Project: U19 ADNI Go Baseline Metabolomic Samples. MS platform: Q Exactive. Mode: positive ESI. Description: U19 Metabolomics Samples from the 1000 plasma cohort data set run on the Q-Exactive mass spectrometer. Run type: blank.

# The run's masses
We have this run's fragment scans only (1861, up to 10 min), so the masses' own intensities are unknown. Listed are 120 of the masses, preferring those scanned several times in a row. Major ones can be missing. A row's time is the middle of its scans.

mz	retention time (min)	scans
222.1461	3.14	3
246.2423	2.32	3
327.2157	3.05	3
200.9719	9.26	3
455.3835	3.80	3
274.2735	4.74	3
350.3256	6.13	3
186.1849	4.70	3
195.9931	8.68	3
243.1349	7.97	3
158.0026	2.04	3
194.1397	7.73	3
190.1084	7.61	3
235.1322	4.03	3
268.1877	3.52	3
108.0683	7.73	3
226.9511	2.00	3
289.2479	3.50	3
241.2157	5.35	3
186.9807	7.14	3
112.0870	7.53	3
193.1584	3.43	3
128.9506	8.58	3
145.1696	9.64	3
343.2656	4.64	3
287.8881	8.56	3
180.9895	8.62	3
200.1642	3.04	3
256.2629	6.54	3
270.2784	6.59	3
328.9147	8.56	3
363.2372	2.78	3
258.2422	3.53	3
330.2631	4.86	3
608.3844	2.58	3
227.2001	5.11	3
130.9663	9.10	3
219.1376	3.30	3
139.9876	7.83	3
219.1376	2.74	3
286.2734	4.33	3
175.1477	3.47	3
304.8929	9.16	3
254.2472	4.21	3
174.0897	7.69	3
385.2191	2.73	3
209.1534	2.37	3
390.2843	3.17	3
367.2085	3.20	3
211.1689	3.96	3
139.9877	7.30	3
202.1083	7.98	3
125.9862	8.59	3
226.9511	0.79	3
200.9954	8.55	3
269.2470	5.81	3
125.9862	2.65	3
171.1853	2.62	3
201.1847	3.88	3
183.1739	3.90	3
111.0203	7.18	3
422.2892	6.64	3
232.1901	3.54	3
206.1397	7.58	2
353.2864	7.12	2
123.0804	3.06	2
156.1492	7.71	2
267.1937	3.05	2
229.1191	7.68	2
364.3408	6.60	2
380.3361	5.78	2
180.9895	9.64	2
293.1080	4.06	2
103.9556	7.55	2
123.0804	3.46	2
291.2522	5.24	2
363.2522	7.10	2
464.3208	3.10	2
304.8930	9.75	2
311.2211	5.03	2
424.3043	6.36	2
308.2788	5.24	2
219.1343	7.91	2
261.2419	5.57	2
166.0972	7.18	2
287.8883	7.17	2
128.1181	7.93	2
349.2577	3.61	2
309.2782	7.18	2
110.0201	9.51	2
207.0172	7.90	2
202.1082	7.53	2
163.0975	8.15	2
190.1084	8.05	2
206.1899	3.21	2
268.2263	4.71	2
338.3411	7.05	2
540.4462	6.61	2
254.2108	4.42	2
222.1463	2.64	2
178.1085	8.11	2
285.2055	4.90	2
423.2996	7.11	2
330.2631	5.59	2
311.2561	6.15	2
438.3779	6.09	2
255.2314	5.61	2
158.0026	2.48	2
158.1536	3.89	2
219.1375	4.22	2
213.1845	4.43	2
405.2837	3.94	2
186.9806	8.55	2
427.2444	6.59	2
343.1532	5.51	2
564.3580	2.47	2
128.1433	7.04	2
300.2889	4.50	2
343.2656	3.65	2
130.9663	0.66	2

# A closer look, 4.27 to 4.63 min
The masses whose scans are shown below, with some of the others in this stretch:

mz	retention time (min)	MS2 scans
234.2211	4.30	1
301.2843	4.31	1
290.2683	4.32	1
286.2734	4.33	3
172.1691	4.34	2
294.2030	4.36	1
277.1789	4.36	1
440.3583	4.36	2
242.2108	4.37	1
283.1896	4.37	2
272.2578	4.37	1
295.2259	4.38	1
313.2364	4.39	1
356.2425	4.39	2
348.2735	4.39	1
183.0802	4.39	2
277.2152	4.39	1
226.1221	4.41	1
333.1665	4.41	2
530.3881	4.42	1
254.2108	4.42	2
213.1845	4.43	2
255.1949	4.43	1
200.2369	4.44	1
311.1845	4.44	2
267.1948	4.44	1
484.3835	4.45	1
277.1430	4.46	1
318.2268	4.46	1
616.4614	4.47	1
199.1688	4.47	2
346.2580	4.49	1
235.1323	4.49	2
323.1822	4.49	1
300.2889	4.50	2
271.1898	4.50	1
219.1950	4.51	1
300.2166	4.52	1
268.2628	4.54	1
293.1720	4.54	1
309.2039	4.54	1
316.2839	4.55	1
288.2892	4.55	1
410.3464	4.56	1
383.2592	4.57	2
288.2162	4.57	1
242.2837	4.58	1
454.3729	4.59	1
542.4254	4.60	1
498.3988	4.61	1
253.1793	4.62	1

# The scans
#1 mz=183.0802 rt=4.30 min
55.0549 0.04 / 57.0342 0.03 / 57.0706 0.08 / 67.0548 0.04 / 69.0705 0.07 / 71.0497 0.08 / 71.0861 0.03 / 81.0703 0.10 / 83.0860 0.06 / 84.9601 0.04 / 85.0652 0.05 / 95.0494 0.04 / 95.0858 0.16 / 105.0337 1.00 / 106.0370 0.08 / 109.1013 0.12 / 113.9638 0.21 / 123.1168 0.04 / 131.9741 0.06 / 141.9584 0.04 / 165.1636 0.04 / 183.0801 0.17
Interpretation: [M+H]+ of C13H10O, probably Benzophenone, O=C(c1ccccc1)c1ccccc1. Confidence 0.90. Likely class: Benzene and substituted derivatives.
Possible structures for C13H10O [M+H]+ (probability): Benzophenone, O=C(c1ccccc1)c1ccccc1, p=90% | other, p=10%
Assigned peaks: m/z 67.0548 C5H7+ (loss of C8H4O) | m/z 105.0337 C7H5O+ benzoyl | m/z 183.0801 precursor

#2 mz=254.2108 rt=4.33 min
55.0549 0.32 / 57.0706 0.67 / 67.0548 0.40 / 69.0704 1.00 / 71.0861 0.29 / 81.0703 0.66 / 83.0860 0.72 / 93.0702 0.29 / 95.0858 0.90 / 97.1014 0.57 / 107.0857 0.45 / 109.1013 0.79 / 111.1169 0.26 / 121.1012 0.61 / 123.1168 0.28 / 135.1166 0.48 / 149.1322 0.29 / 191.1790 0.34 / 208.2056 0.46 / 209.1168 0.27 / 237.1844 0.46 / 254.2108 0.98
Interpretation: Ion formula C15H28NO2+; adduct and structure open. Confidence 1.00.
Assigned peaks: m/z 55.0549 C4H7+ (loss of C11H21NO2) | m/z 57.0706 C4H9+ (loss of C11H19NO2) | m/z 67.0548 C5H7+ (loss of C10H21NO2) | m/z 69.0704 C5H9+ (loss of C10H19NO2) | m/z 71.0861 C5H11+ (loss of C10H17NO2) | m/z 81.0703 C6H9+ (loss of C9H19NO2) | m/z 83.0860 C6H11+ (loss of C9H17NO2) | m/z 93.0702 C7H9+ (loss of C8H19NO2) | m/z 95.0858 C7H11+ (loss of C8H17NO2) | m/z 97.1014 C7H13+ (loss of C8H15NO2) | m/z 107.0857 C8H11+ (loss of C7H17NO2) | m/z 109.1013 C8H13+ (loss of C7H15NO2) | m/z 111.1169 C8H15+ (loss of C7H13NO2) | m/z 149.1322 C11H17+ (loss of C4H11NO2) | m/z 191.1790 C14H23+ (loss of CH5NO2) | m/z 208.2056 C14H26N+ (loss of CH2O2) | m/z 237.1844 C15H25O2+ (loss of NH3) | m/z 254.2108 precursor

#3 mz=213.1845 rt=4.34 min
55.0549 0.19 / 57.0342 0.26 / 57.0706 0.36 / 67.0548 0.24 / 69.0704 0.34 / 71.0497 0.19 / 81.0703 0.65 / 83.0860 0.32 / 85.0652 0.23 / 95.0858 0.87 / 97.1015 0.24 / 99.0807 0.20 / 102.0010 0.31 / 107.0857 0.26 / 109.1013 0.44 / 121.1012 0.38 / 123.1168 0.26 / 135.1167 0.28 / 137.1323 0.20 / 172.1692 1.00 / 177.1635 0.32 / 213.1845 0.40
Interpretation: Ion C13H25O2+, likely [M+H]+ of C13H24O2; structure open. Confidence 0.88.
Assigned peaks: m/z 55.0549 C4H7+ (loss of C9H18O2) | m/z 57.0342 C3H5O+ (loss of C10H20O) | m/z 57.0706 C4H9+ (loss of C9H16O2) | m/z 67.0548 C5H7+ (loss of C8H18O2) | m/z 69.0704 C5H9+ (loss of C8H16O2) | m/z 71.0497 C4H7O+ (loss of C9H18O) | m/z 81.0703 C6H9+ (loss of C7H16O2) | m/z 83.0860 C6H11+ (loss of C7H14O2) | m/z 85.0652 C5H9O+ (loss of C8H16O) | m/z 95.0858 C7H11+ (loss of C6H14O2) | m/z 97.1015 C7H13+ (loss of C6H12O2) | m/z 99.0807 C6H11O+ (loss of C7H14O) | m/z 107.0857 C8H11+ | m/z 109.1013 C8H13+ (loss of C5H12O2) | m/z 137.1323 C10H17+ (loss of C3H8O2) | m/z 177.1635 C13H21+ (loss of 2 H2O) | m/z 213.1845 precursor

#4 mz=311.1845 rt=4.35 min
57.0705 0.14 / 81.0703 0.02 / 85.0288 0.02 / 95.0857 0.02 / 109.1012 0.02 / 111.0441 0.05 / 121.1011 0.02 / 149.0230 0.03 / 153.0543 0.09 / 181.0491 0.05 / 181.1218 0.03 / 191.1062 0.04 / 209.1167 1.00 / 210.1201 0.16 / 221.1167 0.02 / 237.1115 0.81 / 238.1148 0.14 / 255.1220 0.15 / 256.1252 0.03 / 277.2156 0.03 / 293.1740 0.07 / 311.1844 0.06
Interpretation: Ion C17H27O5+, likely [M+H]+ of C17H26O5; structure open. Confidence 0.81.
Assigned peaks: m/z 57.0705 C4H9+ | m/z 111.0441 C6H7O2+ | m/z 153.0543 C8H9O3+ (loss of C9H18O2) | m/z 181.0491 C9H9O4+ (loss of C8H18O) | m/z 209.1167 C12H17O3+ (loss of C5H10O2) | m/z 237.1115 C13H17O4+ (loss of C4H10O) | m/z 255.1220 C13H19O5+ (loss of C4H8) | m/z 311.1844 precursor

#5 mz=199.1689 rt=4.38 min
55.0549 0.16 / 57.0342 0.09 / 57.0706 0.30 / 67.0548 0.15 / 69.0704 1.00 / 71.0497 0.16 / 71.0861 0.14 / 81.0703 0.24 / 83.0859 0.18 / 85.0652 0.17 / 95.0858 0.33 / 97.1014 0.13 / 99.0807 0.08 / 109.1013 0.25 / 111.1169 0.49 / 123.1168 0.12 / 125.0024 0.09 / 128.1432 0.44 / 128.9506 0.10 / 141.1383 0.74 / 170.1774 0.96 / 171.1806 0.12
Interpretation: Ion C12H23O2+, likely [M+H]+ of C12H22O2; structure open. Confidence 0.78.
Assigned peaks: m/z 55.0549 C4H7+ (loss of C8H16O2) | m/z 57.0342 C3H5O+ (loss of C9H18O) | m/z 57.0706 C4H9+ (loss of C8H14O2) | m/z 67.0548 C5H7+ (loss of C7H16O2) | m/z 69.0704 C5H9+ (loss of C7H14O2) | m/z 71.0497 C4H7O+ (loss of C8H16O) | m/z 71.0861 C5H11+ (loss of C7H12O2) | m/z 81.0703 C6H9+ (loss of C6H14O2) | m/z 83.0859 C6H11+ (loss of C6H12O2) | m/z 85.0652 C5H9O+ (loss of C7H14O) | m/z 95.0858 C7H11+ (loss of C5H12O2) | m/z 97.1014 C7H13+ (loss of C5H10O2) | m/z 99.0807 C6H11O+ (loss of C6H12O) | m/z 109.1013 C8H13+ (loss of C4H10O2) | m/z 111.1169 C8H15+ (loss of C4H8O2)

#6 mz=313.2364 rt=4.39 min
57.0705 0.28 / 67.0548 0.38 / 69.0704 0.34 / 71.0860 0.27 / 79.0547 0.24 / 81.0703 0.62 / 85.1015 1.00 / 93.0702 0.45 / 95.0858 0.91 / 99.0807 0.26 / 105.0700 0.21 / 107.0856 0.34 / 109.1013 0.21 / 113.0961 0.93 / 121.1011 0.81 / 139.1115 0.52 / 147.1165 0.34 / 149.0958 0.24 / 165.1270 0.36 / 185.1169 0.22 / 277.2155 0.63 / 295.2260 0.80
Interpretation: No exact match. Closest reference: FA 18:1;O2 ([M+H-H2O]+ 297.2424), shifted by +15.9949 (+O). That gives C18H33O4+. Probably an extra oxygen (hydroxylated or oxidized form); the site is not known. The formula is firmer than the structure.
Assigned peaks: m/z 57.0705 C4H9+ | m/z 67.0548 C5H7+ | m/z 69.0704 C5H9+ | m/z 71.0860 C5H11+ | m/z 79.0547 C6H7+ | m/z 81.0703 C6H9+ | m/z 85.1015 C6H13+ | m/z 93.0702 C7H9+ | m/z 95.0858 C7H11+ | m/z 99.0807 C6H11O+ | m/z 105.0700 C8H9+ | m/z 107.0856 C8H11+ | m/z 109.1013 C8H13+ | m/z 113.0961 C7H13O+ | m/z 139.1115 C9H15O+ (loss of C9H18O3) | m/z 147.1165 C11H15+ | m/z 149.0958 C10H13O+ | m/z 165.1270 C11H17O+ (loss of C7H16O3) | m/z 277.2155 C18H29O2+ (loss of 2 H2O)

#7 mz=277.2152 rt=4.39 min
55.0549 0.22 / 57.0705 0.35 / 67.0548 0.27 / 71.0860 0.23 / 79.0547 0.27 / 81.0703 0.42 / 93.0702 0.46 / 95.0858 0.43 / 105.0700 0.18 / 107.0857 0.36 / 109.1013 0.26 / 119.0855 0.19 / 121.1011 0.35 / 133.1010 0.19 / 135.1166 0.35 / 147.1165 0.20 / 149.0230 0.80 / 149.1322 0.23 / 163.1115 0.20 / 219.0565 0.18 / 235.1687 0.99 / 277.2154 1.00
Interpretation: Ion formula C18H29O2+; adduct and structure open. Confidence 1.00.
Assigned peaks: m/z 55.0549 C4H7+ | m/z 57.0705 C4H9+ | m/z 67.0548 C5H7+ | m/z 71.0860 C5H11+ | m/z 79.0547 C6H7+ (loss of C12H22O2) | m/z 81.0703 C6H9+ (loss of C12H20O2) | m/z 93.0702 C7H9+ (loss of C11H20O2) | m/z 95.0858 C7H11+ (loss of C11H18O2) | m/z 105.0700 C8H9+ (loss of C10H20O2) | m/z 107.0857 C8H11+ (loss of C10H18O2) | m/z 109.1013 C8H13+ (loss of C10H16O2) | m/z 119.0855 C9H11+ (loss of C9H18O2) | m/z 133.1010 C10H13+ (loss of C8H16O2) | m/z 147.1165 C11H15+ (loss of C7H14O2) | m/z 149.1322 C11H17+ (loss of C7H12O2) | m/z 163.1115 C11H15O+ (loss of C7H14O) | m/z 235.1687 C15H23O2+ (loss of C3H6) | m/z 277.2154 precursor

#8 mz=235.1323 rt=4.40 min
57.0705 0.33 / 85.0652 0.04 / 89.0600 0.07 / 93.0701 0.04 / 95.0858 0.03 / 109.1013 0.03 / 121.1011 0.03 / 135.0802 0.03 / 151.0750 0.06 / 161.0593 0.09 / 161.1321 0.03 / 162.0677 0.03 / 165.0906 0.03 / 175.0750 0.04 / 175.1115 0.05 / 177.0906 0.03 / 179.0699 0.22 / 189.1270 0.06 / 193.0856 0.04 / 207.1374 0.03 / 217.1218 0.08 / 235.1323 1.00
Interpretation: Ion formula C14H19O3+; adduct and structure open. Confidence 1.00.
Assigned peaks: m/z 57.0705 C4H9+ (loss of C10H10O3) | m/z 85.0652 C5H9O+ (loss of C9H10O2) | m/z 93.0701 C7H9+ (loss of C7H10O3) | m/z 95.0858 C7H11+ (loss of C7H8O3) | m/z 109.1013 C8H13+ (loss of C6H6O3) | m/z 135.0802 C9H11O+ (loss of C5H8O2) | m/z 151.0750 C9H11O2+ (loss of C5H8O) | m/z 161.0593 C10H9O2+ (loss of C4H10O) | m/z 161.1321 C12H17+ (loss of C2H2O3) | m/z 162.0677 C10H10O2+• | m/z 165.0906 C10H13O2+ (loss of C4H6O) | m/z 175.0750 C11H11O2+ (loss of C3H8O) | m/z 175.1115 C12H15O+ (loss of C2H4O2) | m/z 177.0906 C11H13O2+ (loss of C3H6O) | m/z 179.0699 C10H11O3+ (loss of C4H8) | m/z 189.1270 C13H17O+ (loss of CH2O2) | m/z 193.0856 C11H13O3+ (loss of C3H6) | m/z 207.1374 C13H19O2+ (loss of CO) | m/z 217.1218 C14H17O2+ (loss of H2O) | m/z 235.1323 precursor

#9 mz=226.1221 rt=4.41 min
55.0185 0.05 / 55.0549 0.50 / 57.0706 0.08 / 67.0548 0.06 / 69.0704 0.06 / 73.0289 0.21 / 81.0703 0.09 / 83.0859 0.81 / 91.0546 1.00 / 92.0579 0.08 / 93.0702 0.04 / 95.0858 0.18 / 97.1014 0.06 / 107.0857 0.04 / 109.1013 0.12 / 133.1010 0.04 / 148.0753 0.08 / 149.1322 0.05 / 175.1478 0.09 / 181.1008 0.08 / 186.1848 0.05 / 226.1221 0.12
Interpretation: Ion formula C15H16NO+; adduct and structure open. Confidence 1.00.
Assigned peaks: m/z 55.0185 C3H3O+ (loss of C12H13N) | m/z 55.0549 C4H7+ (loss of C11H9NO) | m/z 57.0706 C4H9+ (loss of C11H7NO) | m/z 67.0548 C5H7+ (loss of C10H9NO) | m/z 69.0704 C5H9+ (loss of C10H7NO) | m/z 81.0703 C6H9+ (loss of C9H7NO) | m/z 83.0859 C6H11+ (loss of C9H5NO) | m/z 91.0546 C7H7+ (loss of C8H9NO) | m/z 93.0702 C7H9+ (loss of C8H7NO) | m/z 95.0858 C7H11+ (loss of C8H5NO) | m/z 107.0857 C8H11+ (loss of C7H5NO) | m/z 133.1010 C10H13+ (loss of C5H3NO) | m/z 148.0753 C9H10NO+ (loss of C6H6) | m/z 181.1008 C14H13+ (loss of CH3NO) | m/z 226.1221 precursor

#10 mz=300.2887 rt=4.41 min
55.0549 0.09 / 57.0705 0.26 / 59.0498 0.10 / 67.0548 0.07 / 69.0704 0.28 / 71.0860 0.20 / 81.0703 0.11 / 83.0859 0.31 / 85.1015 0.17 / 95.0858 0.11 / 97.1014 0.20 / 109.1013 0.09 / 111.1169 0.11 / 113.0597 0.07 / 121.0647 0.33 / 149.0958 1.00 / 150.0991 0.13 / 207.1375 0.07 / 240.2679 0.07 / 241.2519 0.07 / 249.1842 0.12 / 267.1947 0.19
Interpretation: Ion formula probably C18H38NO2+.

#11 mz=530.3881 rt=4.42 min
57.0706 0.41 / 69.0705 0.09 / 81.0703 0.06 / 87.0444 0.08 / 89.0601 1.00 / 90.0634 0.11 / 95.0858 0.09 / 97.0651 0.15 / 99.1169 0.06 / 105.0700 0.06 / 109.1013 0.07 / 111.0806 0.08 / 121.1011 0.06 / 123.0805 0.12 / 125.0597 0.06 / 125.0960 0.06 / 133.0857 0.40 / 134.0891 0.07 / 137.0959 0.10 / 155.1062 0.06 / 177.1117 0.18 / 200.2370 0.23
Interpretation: Ion formula probably C25H56NO10+. The call may need more than this one scan. Confidence 0.62.
Assigned peaks: m/z 57.0706 C4H9+ | m/z 69.0705 C5H9+ | m/z 81.0703 C6H9+ | m/z 87.0444 C4H7O2+ | m/z 89.0601 C4H9O2+ | m/z 95.0858 C7H11+ | m/z 97.0651 C6H9O+ | m/z 99.1169 C7H15+ | m/z 105.0700 C8H9+ | m/z 109.1013 C8H13+ | m/z 111.0806 C7H11O+ | m/z 123.0805 C8H11O+ | m/z 125.0597 C7H9O2+ | m/z 125.0960 C8H13O+ | m/z 133.0857 C6H13O3+ | m/z 137.0959 C9H13O+ | m/z 155.1062 C9H15O2+ | m/z 177.1117 C8H17O4+ | m/z 200.2370 C13H30N+

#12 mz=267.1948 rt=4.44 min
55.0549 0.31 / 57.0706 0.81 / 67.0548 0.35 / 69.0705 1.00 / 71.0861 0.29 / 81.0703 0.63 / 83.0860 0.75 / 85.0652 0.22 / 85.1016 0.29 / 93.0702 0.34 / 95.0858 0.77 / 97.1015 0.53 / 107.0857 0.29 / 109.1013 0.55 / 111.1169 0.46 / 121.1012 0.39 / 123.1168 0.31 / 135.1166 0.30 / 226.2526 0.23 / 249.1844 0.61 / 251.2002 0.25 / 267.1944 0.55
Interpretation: Ion formula C16H27O3+; adduct and structure open. Confidence 0.99.
Assigned peaks: m/z 55.0549 C4H7+ | m/z 57.0706 C4H9+ | m/z 67.0548 C5H7+ | m/z 69.0705 C5H9+ (loss of C11H18O3) | m/z 71.0861 C5H11+ (loss of C11H16O3) | m/z 81.0703 C6H9+ (loss of C10H18O3) | m/z 83.0860 C6H11+ (loss of C10H16O3) | m/z 85.0652 C5H9O+ (loss of C11H18O2) | m/z 85.1016 C6H13+ (loss of C10H14O3) | m/z 93.0702 C7H9+ (loss of C9H18O3) | m/z 95.0858 C7H11+ (loss of C9H16O3) | m/z 97.1015 C7H13+ (loss of C9H14O3) | m/z 107.0857 C8H11+ (loss of C8H16O3) | m/z 109.1013 C8H13+ (loss of C8H14O3) | m/z 111.1169 C8H15+ (loss of C8H12O3) | m/z 249.1844 C16H25O2+ (loss of H2O) | m/z 267.1944 precursor

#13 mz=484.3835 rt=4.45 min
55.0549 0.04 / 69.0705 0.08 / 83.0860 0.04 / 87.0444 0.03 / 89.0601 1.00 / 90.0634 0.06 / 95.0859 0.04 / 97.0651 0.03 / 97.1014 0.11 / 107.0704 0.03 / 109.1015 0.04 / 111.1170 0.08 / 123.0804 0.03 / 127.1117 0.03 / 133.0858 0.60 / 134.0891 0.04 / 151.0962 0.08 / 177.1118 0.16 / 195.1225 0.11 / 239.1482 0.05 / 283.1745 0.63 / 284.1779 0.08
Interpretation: Ion C24H54NO8+, likely [M+NH4]+ of C24H50O8; structure open. Confidence 0.95.
Possible structures for C24H50O8 [M+NH4]+ (probability): OCCCCCCCCCCCCOCCOCCOCCOCCOCCOCCO, p=26% | CCCCCCCCCCC(O)COCCOCCOCCOCCOCCOCCO, p=6% | other, p=68%
Assigned peaks: m/z 69.0705 C5H9+ | m/z 83.0860 C6H11+ | m/z 89.0601 C4H9O2+ | m/z 97.1014 C7H13+ | m/z 111.1170 C8H15+ | m/z 133.0858 C6H13O3+ | m/z 151.0962 C6H15O4+ | m/z 177.1118 C8H17O4+ | m/z 195.1225 C8H19O5+ | m/z 239.1482 C10H23O6+ | m/z 283.1745 C12H27O7+

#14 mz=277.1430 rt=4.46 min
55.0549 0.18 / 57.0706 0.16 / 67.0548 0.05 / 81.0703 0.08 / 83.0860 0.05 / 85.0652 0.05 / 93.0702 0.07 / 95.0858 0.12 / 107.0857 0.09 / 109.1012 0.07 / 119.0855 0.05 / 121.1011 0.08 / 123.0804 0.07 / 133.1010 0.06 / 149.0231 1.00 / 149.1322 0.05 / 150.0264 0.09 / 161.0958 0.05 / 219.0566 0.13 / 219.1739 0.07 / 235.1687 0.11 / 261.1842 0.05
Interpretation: Ion C16H21O4+, likely [M+H]+ of C16H20O4; structure open. Confidence 0.94. Likely class: Benzene and substituted derivatives.
Assigned peaks: m/z 55.0549 C4H7+ | m/z 57.0706 C4H9+ | m/z 67.0548 C5H7+ | m/z 81.0703 C6H9+ (loss of C10H12O4) | m/z 83.0860 C6H11+ (loss of C10H10O4) | m/z 85.0652 C5H9O+ (loss of C11H12O3) | m/z 93.0702 C7H9+ (loss of C9H12O4) | m/z 95.0858 C7H11+ (loss of C9H10O4) | m/z 107.0857 C8H11+ (loss of C8H10O4) | m/z 109.1012 C8H13+ (loss of C8H8O4) | m/z 119.0855 C9H11+ (loss of C7H10O4) | m/z 123.0804 C8H11O+ (loss of C8H10O3) | m/z 133.1010 C10H13+ (loss of C6H8O4) | m/z 149.0231 C8H5O3+ (loss of C8H16O) | m/z 149.1322 C11H17+ (loss of C5H4O4) | m/z 161.0958 C11H13O+ (loss of C5H8O3)

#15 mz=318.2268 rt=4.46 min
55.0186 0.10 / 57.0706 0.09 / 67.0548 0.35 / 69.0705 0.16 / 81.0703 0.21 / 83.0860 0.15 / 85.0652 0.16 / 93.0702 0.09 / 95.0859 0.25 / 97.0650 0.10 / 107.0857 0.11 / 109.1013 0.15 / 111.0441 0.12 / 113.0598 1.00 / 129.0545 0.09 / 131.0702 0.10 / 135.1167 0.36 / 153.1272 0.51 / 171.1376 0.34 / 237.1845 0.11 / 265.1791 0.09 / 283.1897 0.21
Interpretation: Ion C16H32NO5+, likely [M+NH4]+ of C16H28O5; structure open. Confidence 0.98.
Assigned peaks: m/z 55.0186 C3H3O+ | m/z 57.0706 C4H9+ | m/z 67.0548 C5H7+ | m/z 69.0705 C5H9+ | m/z 81.0703 C6H9+ | m/z 83.0860 C6H11+ | m/z 85.0652 C5H9O+ | m/z 93.0702 C7H9+ | m/z 95.0859 C7H11+ | m/z 97.0650 C6H9O+ | m/z 107.0857 C8H11+ | m/z 109.1013 C8H13+ | m/z 111.0441 C6H7O2+ | m/z 113.0598 C6H9O2+ | m/z 129.0545 C6H9O3+ (loss of C10H23NO2) | m/z 131.0702 C6H11O3+ (loss of C10H21NO2) | m/z 153.1272 C10H17O+ (loss of C6H15NO4) | m/z 171.1376 C10H19O2+ (loss of C6H13NO3) | m/z 237.1845 C15H25O2+ | m/z 265.1791 C16H25O3+ (loss of 2 H2O + NH3)

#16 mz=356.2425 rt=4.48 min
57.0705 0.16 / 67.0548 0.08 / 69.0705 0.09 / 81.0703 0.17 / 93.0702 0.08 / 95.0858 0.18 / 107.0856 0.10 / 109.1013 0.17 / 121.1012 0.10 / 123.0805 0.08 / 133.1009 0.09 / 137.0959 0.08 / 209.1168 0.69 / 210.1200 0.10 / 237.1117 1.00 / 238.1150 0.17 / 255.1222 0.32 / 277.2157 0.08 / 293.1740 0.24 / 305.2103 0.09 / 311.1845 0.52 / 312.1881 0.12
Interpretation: Ion C19H34NO5+, likely [M+NH4]+ of C19H30O5; structure open.

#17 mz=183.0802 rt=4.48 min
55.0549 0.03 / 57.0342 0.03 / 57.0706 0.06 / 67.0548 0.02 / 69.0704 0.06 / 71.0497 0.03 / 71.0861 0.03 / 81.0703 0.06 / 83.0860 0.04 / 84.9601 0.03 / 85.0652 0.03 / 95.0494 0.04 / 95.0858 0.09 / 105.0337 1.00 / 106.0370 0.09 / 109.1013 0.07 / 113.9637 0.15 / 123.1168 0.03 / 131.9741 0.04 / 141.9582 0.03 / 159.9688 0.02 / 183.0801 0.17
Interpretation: C13H10O, seen as [M+H]+; assigned to Benzophenone, O=C(c1ccccc1)c1ccccc1. Confidence 0.91. Likely class: Benzene and substituted derivatives.
Possible structures for C13H10O [M+H]+ (probability): Benzophenone, O=C(c1ccccc1)c1ccccc1, p=91% | other, p=9%
Assigned peaks: m/z 105.0337 C7H5O+ benzoyl | m/z 183.0801 precursor

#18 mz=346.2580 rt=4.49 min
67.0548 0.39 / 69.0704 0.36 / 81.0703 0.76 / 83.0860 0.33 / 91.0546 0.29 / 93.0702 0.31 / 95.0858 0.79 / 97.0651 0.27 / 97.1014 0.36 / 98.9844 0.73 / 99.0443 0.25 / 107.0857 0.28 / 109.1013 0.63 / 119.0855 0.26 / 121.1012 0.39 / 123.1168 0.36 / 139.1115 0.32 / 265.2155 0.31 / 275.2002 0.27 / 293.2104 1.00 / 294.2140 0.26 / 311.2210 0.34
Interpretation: Ion formula C18H36NO5+; adduct and structure open. Confidence 1.00.
Assigned peaks: m/z 67.0548 C5H7+ | m/z 69.0704 C5H9+ | m/z 81.0703 C6H9+ | m/z 83.0860 C6H11+ | m/z 91.0546 C7H7+ | m/z 93.0702 C7H9+ | m/z 95.0858 C7H11+ | m/z 97.0651 C6H9O+ | m/z 97.1014 C7H13+ | m/z 99.0443 C5H7O2+ | m/z 107.0857 C8H11+ | m/z 109.1013 C8H13+ | m/z 119.0855 C9H11+ | m/z 139.1115 C9H15O+ | m/z 265.2155 C17H29O2+ | m/z 275.2002 C18H27O2+ | m/z 293.2104 C18H29O3+ (loss of 2 H2O + NH3) | m/z 311.2210 C18H31O4+ (loss of H2O + NH3)

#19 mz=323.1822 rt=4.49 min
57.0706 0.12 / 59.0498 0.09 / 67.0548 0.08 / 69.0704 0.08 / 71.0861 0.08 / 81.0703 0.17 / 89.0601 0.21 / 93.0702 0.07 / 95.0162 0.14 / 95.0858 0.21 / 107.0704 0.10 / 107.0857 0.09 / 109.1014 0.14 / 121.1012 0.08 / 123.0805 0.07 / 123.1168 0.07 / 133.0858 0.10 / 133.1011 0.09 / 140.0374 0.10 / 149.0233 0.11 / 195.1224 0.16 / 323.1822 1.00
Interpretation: Elutes with scan 15, and together they fit one molecule, C16H28O5, as [M+NH4]+ there and [M+Na]+ here. The ion is then C16H28NaO5+.
Assigned peaks: m/z 57.0706 C4H9+ | m/z 59.0498 C3H7O+ | m/z 67.0548 C5H7+ | m/z 69.0704 C5H9+ | m/z 71.0861 C5H11+ | m/z 81.0703 C6H9+ | m/z 89.0601 C4H9O2+ | m/z 93.0702 C7H9+ | m/z 95.0858 C7H11+ | m/z 107.0704 C4H11O3+ | m/z 107.0857 C8H11+ | m/z 109.1014 C8H13+ | m/z 123.0805 C8H11O+ | m/z 133.0858 C6H13O3+ (loss of C10H15NaO2) | m/z 133.1011 C10H13+ | m/z 195.1224 C8H19O5+ (loss of C8H9Na) | m/z 323.1822 precursor

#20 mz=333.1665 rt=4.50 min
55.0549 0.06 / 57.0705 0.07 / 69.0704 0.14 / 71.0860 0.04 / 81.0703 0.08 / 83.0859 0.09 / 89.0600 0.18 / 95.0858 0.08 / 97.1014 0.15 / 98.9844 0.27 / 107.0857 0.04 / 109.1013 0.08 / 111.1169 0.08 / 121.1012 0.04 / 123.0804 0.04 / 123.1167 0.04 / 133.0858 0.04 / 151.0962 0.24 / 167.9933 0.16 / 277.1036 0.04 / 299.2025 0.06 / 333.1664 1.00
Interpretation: Elutes with scan 4, and together they fit one molecule, C17H26O5, as [M+H]+ there and [M+Na]+ here. That would make the ion C17H26NaO5+.
Assigned peaks: m/z 55.0549 C4H7+ | m/z 57.0705 C4H9+ | m/z 69.0704 C5H9+ | m/z 71.0860 C5H11+ | m/z 81.0703 C6H9+ | m/z 83.0859 C6H11+ | m/z 95.0858 C7H11+ | m/z 97.1014 C7H13+ | m/z 107.0857 C8H11+ | m/z 109.1013 C8H13+ | m/z 111.1169 C8H15+ | m/z 123.0804 C8H11O+ | m/z 151.0962 C6H15O4+ (loss of C11H11NaO) | m/z 333.1664 precursor

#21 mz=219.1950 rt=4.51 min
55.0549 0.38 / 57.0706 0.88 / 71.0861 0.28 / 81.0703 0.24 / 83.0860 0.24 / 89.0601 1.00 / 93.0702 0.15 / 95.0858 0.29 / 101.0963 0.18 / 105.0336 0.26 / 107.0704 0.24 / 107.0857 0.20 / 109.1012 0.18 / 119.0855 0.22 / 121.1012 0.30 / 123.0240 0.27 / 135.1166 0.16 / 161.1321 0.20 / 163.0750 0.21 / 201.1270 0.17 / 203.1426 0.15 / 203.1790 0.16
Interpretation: Ion C12H27O3+, likely [M+H]+ of C12H26O3; structure open. Confidence 0.94. Likely class: Organooxygen compounds.
Possible structures for C12H26O3 [M+H]+ (probability): 1-[2-(2-butoxyethoxy)ethoxy]butane, CCCCOCCOCCOCCCC, p=48% | other, p=52%
Assigned peaks: m/z 55.0549 C4H7+ | m/z 57.0706 C4H9+ (loss of C8H18O3) | m/z 71.0861 C5H11+ (loss of C7H16O3) | m/z 81.0703 C6H9+ | m/z 83.0860 C6H11+ | m/z 93.0702 C7H9+ | m/z 95.0858 C7H11+ | m/z 101.0963 C6H13O+ (loss of C6H14O2) | m/z 107.0704 C4H11O3+ (loss of C8H16) | m/z 107.0857 C8H11+ | m/z 109.1012 C8H13+

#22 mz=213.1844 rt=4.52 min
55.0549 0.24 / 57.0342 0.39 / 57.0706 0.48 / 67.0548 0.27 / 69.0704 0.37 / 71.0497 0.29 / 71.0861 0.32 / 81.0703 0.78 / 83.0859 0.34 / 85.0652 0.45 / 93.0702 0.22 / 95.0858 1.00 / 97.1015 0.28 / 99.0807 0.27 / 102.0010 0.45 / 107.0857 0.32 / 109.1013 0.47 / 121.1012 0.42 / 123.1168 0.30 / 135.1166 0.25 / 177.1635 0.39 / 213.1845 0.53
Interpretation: Ion C13H25O2+, likely [M+H]+ of C13H24O2; structure open. Confidence 0.90.
Assigned peaks: m/z 55.0549 C4H7+ (loss of C9H18O2) | m/z 57.0342 C3H5O+ (loss of C10H20O) | m/z 57.0706 C4H9+ (loss of C9H16O2) | m/z 67.0548 C5H7+ (loss of C8H18O2) | m/z 69.0704 C5H9+ (loss of C8H16O2) | m/z 71.0497 C4H7O+ (loss of C9H18O) | m/z 71.0861 C5H11+ (loss of C8H14O2) | m/z 81.0703 C6H9+ (loss of C7H16O2) | m/z 83.0859 C6H11+ (loss of C7H14O2) | m/z 85.0652 C5H9O+ (loss of C8H16O) | m/z 93.0702 C7H9+ | m/z 95.0858 C7H11+ (loss of C6H14O2) | m/z 97.1015 C7H13+ (loss of C6H12O2) | m/z 99.0807 C6H11O+ (loss of C7H14O) | m/z 107.0857 C8H11+ | m/z 109.1013 C8H13+ (loss of C5H12O2) | m/z 177.1635 C13H21+ (loss of 2 H2O) | m/z 213.1845 precursor

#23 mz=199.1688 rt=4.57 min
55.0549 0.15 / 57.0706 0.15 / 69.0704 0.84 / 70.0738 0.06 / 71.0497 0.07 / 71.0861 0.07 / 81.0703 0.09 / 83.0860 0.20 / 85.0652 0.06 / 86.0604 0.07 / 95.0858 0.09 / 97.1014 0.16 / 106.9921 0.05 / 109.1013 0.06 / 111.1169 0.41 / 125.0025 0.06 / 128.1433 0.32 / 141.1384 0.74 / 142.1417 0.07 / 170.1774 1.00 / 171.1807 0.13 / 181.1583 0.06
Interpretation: Ion C12H23O2+, likely [M+H]+ of C12H22O2; structure open.

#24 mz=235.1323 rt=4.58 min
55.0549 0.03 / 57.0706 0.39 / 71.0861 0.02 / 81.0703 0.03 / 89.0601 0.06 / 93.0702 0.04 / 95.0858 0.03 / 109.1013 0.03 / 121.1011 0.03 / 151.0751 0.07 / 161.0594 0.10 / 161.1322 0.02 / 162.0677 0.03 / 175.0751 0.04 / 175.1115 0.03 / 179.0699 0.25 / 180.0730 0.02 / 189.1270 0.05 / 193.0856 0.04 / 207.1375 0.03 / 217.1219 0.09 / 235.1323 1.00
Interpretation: Ion formula C14H19O3+; adduct and structure open. Confidence 1.00.
Assigned peaks: m/z 55.0549 C4H7+ (loss of C10H12O3) | m/z 57.0706 C4H9+ (loss of C10H10O3) | m/z 71.0861 C5H11+ (loss of C9H8O3) | m/z 81.0703 C6H9+ (loss of C8H10O3) | m/z 93.0702 C7H9+ (loss of C7H10O3) | m/z 95.0858 C7H11+ (loss of C7H8O3) | m/z 109.1013 C8H13+ (loss of C6H6O3) | m/z 151.0751 C9H11O2+ (loss of C5H8O) | m/z 161.0594 C10H9O2+ (loss of C4H10O) | m/z 161.1322 C12H17+ (loss of C2H2O3) | m/z 175.0751 C11H11O2+ (loss of C3H8O) | m/z 175.1115 C12H15O+ (loss of C2H4O2) | m/z 179.0699 C10H11O3+ (loss of C4H8) | m/z 189.1270 C13H17O+ (loss of CH2O2) | m/z 193.0856 C11H13O3+ (loss of C3H6) | m/z 207.1375 C13H19O2+ (loss of CO) | m/z 217.1219 C14H17O2+ (loss of H2O) | m/z 235.1323 precursor

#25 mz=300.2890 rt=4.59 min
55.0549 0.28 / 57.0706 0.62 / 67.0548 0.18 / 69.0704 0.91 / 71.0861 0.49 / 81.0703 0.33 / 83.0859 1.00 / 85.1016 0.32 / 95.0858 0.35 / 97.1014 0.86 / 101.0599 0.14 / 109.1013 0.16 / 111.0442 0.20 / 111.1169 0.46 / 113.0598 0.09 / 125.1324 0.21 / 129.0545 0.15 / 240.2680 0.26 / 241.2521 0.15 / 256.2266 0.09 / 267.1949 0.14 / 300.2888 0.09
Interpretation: Ion formula C18H38NO2+; adduct and structure open. Confidence 0.94.
Assigned peaks: m/z 55.0549 C4H7+ | m/z 57.0706 C4H9+ | m/z 67.0548 C5H7+ | m/z 69.0704 C5H9+ | m/z 71.0861 C5H11+ | m/z 81.0703 C6H9+ | m/z 83.0859 C6H11+ | m/z 85.1016 C6H13+ | m/z 95.0858 C7H11+ | m/z 97.1014 C7H13+ | m/z 101.0599 C5H9O2+ (loss of C13H29N) | m/z 109.1013 C8H13+ | m/z 111.1169 C8H15+ (loss of C10H23NO2) | m/z 113.0598 C6H9O2+ | m/z 125.1324 C9H17+ (loss of C9H21NO2) | m/z 240.2680 C16H34N+ (loss of C2H4O2) | m/z 241.2521 C16H33O+ (loss of C2H5NO) | m/z 256.2266 C15H30NO2+ (loss of C3H8) | m/z 300.2888 precursor

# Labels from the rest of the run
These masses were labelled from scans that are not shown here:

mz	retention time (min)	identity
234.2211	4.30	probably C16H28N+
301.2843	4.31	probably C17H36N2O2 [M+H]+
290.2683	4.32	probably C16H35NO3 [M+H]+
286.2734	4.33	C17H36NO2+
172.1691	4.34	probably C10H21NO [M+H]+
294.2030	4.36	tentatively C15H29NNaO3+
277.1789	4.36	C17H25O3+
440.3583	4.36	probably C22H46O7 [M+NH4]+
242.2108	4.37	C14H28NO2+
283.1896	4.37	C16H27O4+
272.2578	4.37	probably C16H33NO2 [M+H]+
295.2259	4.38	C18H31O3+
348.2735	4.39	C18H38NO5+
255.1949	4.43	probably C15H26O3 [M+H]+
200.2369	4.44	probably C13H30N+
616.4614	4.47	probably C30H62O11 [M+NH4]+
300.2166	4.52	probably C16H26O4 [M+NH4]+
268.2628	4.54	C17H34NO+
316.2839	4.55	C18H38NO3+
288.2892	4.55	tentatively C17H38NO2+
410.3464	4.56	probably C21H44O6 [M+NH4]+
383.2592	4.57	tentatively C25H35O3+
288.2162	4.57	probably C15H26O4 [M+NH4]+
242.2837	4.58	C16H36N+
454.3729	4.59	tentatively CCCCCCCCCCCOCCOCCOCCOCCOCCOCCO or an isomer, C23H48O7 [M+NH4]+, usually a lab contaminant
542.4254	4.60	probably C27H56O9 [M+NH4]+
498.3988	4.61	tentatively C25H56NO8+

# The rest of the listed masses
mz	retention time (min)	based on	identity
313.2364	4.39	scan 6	C18H33O4+
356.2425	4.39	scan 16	probably C19H30O5 [M+NH4]+
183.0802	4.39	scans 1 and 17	likely Benzophenone, C13H10O [M+H]+, usually a lab contaminant
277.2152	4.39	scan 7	C18H29O2+
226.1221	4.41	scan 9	C15H16NO+
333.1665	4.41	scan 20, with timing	probably [M+Na]+ of the molecule that gives 311.1845 (C17H26O5)
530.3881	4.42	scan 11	tentatively C25H56NO10+
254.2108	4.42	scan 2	C15H28NO2+
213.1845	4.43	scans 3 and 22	probably C13H24O2 [M+H]+
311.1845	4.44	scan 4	probably C17H26O5 [M+H]+
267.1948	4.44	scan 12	C16H27O3+
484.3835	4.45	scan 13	probably C24H50O8 [M+NH4]+
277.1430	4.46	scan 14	probably C16H20O4 [M+H]+
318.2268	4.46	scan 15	probably C16H28O5 [M+NH4]+
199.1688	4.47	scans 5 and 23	probably C12H22O2 [M+H]+
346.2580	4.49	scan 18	C18H36NO5+
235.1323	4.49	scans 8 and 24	C14H19O3+
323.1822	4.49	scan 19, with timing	probably [M+Na]+ of the molecule that gives 318.2268 (C16H28O5)
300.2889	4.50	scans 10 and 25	tentatively C18H38NO2+
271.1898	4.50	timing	probably [M+H]+ of the molecule that gives 288.2162 (C15H26O4)
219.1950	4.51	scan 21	probably C12H26O3 [M+H]+
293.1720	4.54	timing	probably [M+Na]+ of the molecule that gives 288.2162 (C15H26O4)
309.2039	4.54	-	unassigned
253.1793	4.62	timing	probably [M+H-H2O]+ of the molecule that gives 288.2162 (C15H26O4)

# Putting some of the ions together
- At 4.44 min, 2 masses probably come from one molecule, C17H26O5: 311.1845 [M+H]+ and 333.1665 [M+Na]+.
- At 4.46 min, 2 masses probably come from one molecule, C16H28O5: 318.2268 [M+NH4]+ and 323.1822 [M+Na]+.
- At 4.57 min, 4 masses probably come from one molecule, C15H26O4: 288.2162 [M+NH4]+, 271.1898 [M+H]+, 293.1720 [M+Na]+ and 253.1793 [M+H-H2O]+.